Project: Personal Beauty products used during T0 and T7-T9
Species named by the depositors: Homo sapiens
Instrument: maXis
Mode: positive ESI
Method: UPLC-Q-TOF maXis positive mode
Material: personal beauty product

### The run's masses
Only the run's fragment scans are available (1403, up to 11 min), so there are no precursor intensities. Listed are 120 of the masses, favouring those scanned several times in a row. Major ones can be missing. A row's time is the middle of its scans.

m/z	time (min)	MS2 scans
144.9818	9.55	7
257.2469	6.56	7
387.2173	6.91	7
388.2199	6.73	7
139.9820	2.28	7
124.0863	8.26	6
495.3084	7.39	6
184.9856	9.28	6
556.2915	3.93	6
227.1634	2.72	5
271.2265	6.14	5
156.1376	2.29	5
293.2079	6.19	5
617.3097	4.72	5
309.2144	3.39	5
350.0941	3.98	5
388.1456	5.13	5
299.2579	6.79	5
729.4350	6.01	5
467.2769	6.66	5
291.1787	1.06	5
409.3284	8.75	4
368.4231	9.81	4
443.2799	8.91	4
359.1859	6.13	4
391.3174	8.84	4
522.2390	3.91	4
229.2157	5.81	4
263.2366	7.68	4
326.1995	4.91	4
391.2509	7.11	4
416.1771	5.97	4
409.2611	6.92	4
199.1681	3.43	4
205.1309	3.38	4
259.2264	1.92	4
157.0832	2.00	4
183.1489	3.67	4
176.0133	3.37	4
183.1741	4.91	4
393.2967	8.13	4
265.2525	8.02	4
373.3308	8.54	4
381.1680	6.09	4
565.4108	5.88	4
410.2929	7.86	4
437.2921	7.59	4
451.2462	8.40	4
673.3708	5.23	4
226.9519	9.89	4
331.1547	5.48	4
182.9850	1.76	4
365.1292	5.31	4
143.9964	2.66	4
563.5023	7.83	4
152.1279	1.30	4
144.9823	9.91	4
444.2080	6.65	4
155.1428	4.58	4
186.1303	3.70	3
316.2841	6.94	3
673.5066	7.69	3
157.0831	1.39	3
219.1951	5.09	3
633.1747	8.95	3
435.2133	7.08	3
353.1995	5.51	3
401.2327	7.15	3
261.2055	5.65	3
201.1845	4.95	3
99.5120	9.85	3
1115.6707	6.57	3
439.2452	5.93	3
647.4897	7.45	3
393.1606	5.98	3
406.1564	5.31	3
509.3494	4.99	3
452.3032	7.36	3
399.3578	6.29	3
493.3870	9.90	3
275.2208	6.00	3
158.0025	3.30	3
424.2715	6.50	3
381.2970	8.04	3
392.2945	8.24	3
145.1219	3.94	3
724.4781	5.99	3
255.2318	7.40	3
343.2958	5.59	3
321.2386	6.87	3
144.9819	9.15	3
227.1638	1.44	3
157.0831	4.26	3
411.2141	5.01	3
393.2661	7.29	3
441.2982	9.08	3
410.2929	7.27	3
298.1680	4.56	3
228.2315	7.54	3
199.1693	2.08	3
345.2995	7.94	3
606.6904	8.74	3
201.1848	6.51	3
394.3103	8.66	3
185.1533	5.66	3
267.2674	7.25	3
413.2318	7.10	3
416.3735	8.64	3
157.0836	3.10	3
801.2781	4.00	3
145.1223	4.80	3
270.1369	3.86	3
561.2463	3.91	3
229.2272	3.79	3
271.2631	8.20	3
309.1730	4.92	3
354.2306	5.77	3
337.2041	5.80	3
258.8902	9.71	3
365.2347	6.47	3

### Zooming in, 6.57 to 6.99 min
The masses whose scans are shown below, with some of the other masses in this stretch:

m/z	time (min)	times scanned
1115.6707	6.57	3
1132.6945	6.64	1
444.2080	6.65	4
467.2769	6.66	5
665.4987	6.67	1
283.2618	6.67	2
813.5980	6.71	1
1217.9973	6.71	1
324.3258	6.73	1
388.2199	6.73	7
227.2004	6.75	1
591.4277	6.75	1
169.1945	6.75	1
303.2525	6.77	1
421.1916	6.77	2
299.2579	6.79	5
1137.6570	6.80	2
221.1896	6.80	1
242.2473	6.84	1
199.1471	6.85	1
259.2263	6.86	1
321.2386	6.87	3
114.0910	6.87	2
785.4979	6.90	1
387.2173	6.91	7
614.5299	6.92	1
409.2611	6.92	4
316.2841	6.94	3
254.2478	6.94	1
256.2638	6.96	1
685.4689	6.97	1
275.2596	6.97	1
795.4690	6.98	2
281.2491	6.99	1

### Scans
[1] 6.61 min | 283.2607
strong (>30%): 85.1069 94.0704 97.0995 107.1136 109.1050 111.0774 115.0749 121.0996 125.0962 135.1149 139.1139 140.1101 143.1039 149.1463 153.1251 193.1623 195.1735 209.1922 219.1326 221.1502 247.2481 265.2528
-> Composition C18H35O2+; not identified further. This scan alone may not settle the call. Some main peaks are unassigned, so the spectrum may be mixed.

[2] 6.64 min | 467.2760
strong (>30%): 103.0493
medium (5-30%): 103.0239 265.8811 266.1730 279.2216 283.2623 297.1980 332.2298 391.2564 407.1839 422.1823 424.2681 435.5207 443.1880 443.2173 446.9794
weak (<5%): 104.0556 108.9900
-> Precursor loses HNCO to 424.2681. Fragments with one fitting formula: 103.0493 C3H7N2O2+.

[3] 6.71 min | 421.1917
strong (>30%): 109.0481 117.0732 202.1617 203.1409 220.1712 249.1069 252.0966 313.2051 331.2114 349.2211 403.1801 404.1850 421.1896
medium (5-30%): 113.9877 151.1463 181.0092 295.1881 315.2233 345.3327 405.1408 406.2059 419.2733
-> Precursor loses H2O to 403.1801. Fragments with one fitting formula: 109.0481 C3H9O4+.

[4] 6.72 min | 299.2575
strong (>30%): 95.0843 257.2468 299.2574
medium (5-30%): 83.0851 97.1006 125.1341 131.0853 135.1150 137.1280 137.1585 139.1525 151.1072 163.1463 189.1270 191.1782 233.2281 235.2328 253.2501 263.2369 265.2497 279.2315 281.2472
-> Likely formula C18H34O3 ([M+H]+, ion C18H35O3+).

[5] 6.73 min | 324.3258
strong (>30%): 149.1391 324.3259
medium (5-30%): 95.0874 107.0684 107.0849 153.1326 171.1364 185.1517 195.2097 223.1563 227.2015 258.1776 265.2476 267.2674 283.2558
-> Ion formula probably C21H42NO+. This scan alone may not settle the call. Some main peaks are unassigned, so the spectrum may be mixed.

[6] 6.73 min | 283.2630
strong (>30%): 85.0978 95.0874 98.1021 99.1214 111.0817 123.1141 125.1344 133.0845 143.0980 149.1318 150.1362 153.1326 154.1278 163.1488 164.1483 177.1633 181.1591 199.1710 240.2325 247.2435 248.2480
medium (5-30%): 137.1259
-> Ion formula probably C18H35O2+. Some main peaks are unassigned, so the spectrum may be mixed.

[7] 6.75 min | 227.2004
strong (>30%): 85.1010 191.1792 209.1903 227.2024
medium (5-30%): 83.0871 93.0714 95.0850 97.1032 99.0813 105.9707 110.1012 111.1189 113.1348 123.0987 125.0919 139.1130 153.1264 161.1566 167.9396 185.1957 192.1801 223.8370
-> Composition C14H27O2+; not identified further.

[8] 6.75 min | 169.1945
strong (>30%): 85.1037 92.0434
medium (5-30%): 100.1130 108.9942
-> Composition C12H25+; not identified further. This scan alone may not settle the call. Some main peaks are unassigned, so the spectrum may be mixed.

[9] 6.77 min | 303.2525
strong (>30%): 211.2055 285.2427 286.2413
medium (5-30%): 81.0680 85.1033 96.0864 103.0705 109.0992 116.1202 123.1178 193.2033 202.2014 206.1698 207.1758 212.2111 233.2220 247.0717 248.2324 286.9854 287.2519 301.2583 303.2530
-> Probably MG 14:0, C17H34O4, as [M+H]+. This scan alone may not settle the call. (p = 0.89).
Peak formulas, by exact mass: m/z 123.1178 C9H15+ | m/z 207.1758 C14H23O+ | m/z 211.2055 C14H27O+ loss of C3H8O3 | m/z 285.2427 C17H33O3+ loss of H2O | m/z 303.2530 precursor

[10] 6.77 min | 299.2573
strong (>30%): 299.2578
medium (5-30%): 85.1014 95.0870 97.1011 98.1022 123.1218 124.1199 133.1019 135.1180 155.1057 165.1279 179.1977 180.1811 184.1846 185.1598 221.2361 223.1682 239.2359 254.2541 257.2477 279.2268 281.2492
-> Ion formula probably C18H35O3+.

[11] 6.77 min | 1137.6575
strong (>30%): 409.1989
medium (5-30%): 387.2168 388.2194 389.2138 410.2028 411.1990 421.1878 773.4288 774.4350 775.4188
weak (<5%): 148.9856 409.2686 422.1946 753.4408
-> Ion formula probably C60H97O20+. (p = 0.54).
Peak formulas, by exact mass: m/z 387.2168 C23H31O5+ | m/z 409.1989 C25H29O5+ | m/z 411.1990 C21H31O8+ | m/z 773.4288 C39H65O15+ | m/z 775.4188 C42H63O13+

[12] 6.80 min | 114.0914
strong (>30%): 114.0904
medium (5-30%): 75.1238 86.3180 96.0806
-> Ion formula probably C6H12NO+. This scan alone may not settle the call.

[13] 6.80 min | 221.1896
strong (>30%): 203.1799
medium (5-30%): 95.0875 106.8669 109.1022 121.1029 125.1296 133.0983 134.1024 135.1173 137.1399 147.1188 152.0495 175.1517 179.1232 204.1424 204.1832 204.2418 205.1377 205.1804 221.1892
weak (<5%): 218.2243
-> Composition C15H25O+; not identified further. Some main peaks are unassigned, so the spectrum may be mixed.

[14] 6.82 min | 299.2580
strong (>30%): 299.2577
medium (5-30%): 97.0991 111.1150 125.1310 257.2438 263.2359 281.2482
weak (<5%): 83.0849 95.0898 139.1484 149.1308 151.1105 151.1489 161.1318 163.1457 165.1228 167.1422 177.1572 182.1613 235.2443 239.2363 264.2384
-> Composition C18H35O3+; not identified further.

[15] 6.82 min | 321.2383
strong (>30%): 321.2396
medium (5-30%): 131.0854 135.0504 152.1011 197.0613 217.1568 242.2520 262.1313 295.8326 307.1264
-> Appears at about the same time as scan 4, and the two masses fit one molecule, C18H34O3, as [M+H]+ there and [M+Na]+ here. So this ion is probably C18H34NaO3+.

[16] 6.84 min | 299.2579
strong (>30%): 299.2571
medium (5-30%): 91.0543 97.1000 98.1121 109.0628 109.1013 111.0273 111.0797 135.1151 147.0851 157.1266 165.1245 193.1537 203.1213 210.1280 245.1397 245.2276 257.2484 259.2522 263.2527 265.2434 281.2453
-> Composition C18H35O3+; not identified further.

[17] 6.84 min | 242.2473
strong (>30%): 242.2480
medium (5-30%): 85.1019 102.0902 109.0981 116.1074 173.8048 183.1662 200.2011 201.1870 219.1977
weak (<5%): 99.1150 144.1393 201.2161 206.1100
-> Ion formula probably C15H32NO+.

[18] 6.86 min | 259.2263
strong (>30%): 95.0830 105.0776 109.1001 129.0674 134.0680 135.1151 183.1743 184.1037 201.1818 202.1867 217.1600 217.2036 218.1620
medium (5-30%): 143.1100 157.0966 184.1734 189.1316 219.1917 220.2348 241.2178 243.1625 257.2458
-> Ion formula probably C15H31O3+. Some main peaks are unassigned, so the spectrum may be mixed.

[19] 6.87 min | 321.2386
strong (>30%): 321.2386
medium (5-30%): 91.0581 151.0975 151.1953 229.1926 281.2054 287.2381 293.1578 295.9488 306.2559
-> Elutes with scan 4, and together they fit one molecule, C18H34O3, as [M+H]+ there and [M+Na]+ here. So this ion is probably C18H34NaO3+.

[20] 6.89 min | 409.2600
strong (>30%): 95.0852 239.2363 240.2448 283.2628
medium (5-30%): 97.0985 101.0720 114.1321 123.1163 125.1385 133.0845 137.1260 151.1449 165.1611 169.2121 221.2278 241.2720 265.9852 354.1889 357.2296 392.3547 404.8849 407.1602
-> Fragments with one fitting formula: 101.0720 C4H9N2O+. Candidate ion formulas, none certain: C23H37O6+, score 0.20.

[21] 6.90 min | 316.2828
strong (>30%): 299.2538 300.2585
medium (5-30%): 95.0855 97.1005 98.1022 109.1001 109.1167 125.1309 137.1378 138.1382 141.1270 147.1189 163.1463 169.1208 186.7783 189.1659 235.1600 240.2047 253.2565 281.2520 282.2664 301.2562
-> Ion formula probably C18H38NO3+. This scan alone may not settle the call. Some main peaks are unassigned, so the spectrum may be mixed.

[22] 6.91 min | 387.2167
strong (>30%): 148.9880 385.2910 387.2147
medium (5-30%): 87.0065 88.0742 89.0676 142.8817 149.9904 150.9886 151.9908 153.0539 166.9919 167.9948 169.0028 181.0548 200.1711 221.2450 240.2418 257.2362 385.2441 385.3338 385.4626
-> Fragments with one fitting formula: 88.0742 C4H10NO+, 87.0065 C3H3O3+.

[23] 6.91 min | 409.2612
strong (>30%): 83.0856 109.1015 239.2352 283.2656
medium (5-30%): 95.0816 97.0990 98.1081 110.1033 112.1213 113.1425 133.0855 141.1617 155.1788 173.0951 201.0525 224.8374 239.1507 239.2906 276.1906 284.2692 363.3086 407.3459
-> Fragments with one fitting formula: 155.1788 C11H23+, 109.1015 C8H13+, 83.0856 C6H11+.

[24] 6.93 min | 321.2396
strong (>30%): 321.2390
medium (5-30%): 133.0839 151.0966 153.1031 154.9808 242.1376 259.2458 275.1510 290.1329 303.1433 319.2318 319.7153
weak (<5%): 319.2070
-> This mass peaks at the same time as that of scan 4, and together they fit one molecule, C18H34O3, as [M+H]+ there and [M+Na]+ here. So this ion is probably C18H34NaO3+.

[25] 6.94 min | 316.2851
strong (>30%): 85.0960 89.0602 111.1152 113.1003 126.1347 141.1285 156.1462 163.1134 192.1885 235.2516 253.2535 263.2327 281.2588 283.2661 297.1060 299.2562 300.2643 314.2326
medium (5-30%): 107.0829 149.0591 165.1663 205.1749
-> Ion formula probably C18H38NO3+. Some main peaks are unassigned, so the spectrum may be mixed.

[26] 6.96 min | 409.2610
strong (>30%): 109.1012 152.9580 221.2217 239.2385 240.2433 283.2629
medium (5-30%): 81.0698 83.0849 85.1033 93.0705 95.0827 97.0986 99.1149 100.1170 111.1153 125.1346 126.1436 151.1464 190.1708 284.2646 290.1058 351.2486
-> Fragments with one fitting formula: 111.1153 C8H15+, 109.1012 C8H13+, 93.0705 C7H9+, 83.0849 C6H11+, 81.0698 C6H9+. Candidate ion formulas, none certain: C23H37O6+, score 0.08.

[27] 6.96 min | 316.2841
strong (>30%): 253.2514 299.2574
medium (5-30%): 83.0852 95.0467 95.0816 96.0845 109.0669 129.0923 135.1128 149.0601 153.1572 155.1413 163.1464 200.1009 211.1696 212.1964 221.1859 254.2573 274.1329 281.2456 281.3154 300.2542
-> Likely formula C18H34O3 ([M+NH4]+, ion C18H38NO3+). Some main peaks are unassigned, so the spectrum may be mixed.

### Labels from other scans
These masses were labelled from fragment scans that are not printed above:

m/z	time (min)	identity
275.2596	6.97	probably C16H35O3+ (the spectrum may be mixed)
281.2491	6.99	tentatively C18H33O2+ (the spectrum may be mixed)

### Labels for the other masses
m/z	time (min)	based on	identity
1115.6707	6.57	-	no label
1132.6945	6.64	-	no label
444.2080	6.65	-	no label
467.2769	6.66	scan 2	no label
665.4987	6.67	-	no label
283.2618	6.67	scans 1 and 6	probably C18H35O2+ (the spectrum may be mixed)
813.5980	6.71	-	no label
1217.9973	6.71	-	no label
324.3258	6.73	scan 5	tentatively C21H42NO+ (the spectrum may be mixed)
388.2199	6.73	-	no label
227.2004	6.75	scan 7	probably C14H27O2+
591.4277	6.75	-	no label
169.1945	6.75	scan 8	probably C12H25+ (the spectrum may be mixed)
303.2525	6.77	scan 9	likely MG 14:0, C17H34O4 [M+H]+
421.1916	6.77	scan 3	no label
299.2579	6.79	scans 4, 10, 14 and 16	probably C18H34O3 [M+H]+
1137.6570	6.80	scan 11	tentatively C60H97O20+
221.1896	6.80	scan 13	probably C15H25O+ (the spectrum may be mixed)
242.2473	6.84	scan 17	tentatively C15H32NO+
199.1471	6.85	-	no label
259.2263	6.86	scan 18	tentatively C15H31O3+ (the spectrum may be mixed)
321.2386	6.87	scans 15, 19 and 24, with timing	probably [M+Na]+ of the molecule that gives 299.2579 (C18H34O3)
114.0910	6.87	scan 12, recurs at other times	tentatively C6H12NO+ (perhaps background, or a peak's tail)
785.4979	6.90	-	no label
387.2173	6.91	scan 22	no label
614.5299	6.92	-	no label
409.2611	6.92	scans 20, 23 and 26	no label
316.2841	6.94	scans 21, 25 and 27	probably C18H34O3 [M+NH4]+ (the spectrum may be mixed)
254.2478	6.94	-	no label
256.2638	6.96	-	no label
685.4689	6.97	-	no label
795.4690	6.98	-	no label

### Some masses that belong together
- At 6.79 min, 2 masses probably come from one molecule, C18H34O3: 299.2579 [M+H]+ and 321.2386 [M+Na]+.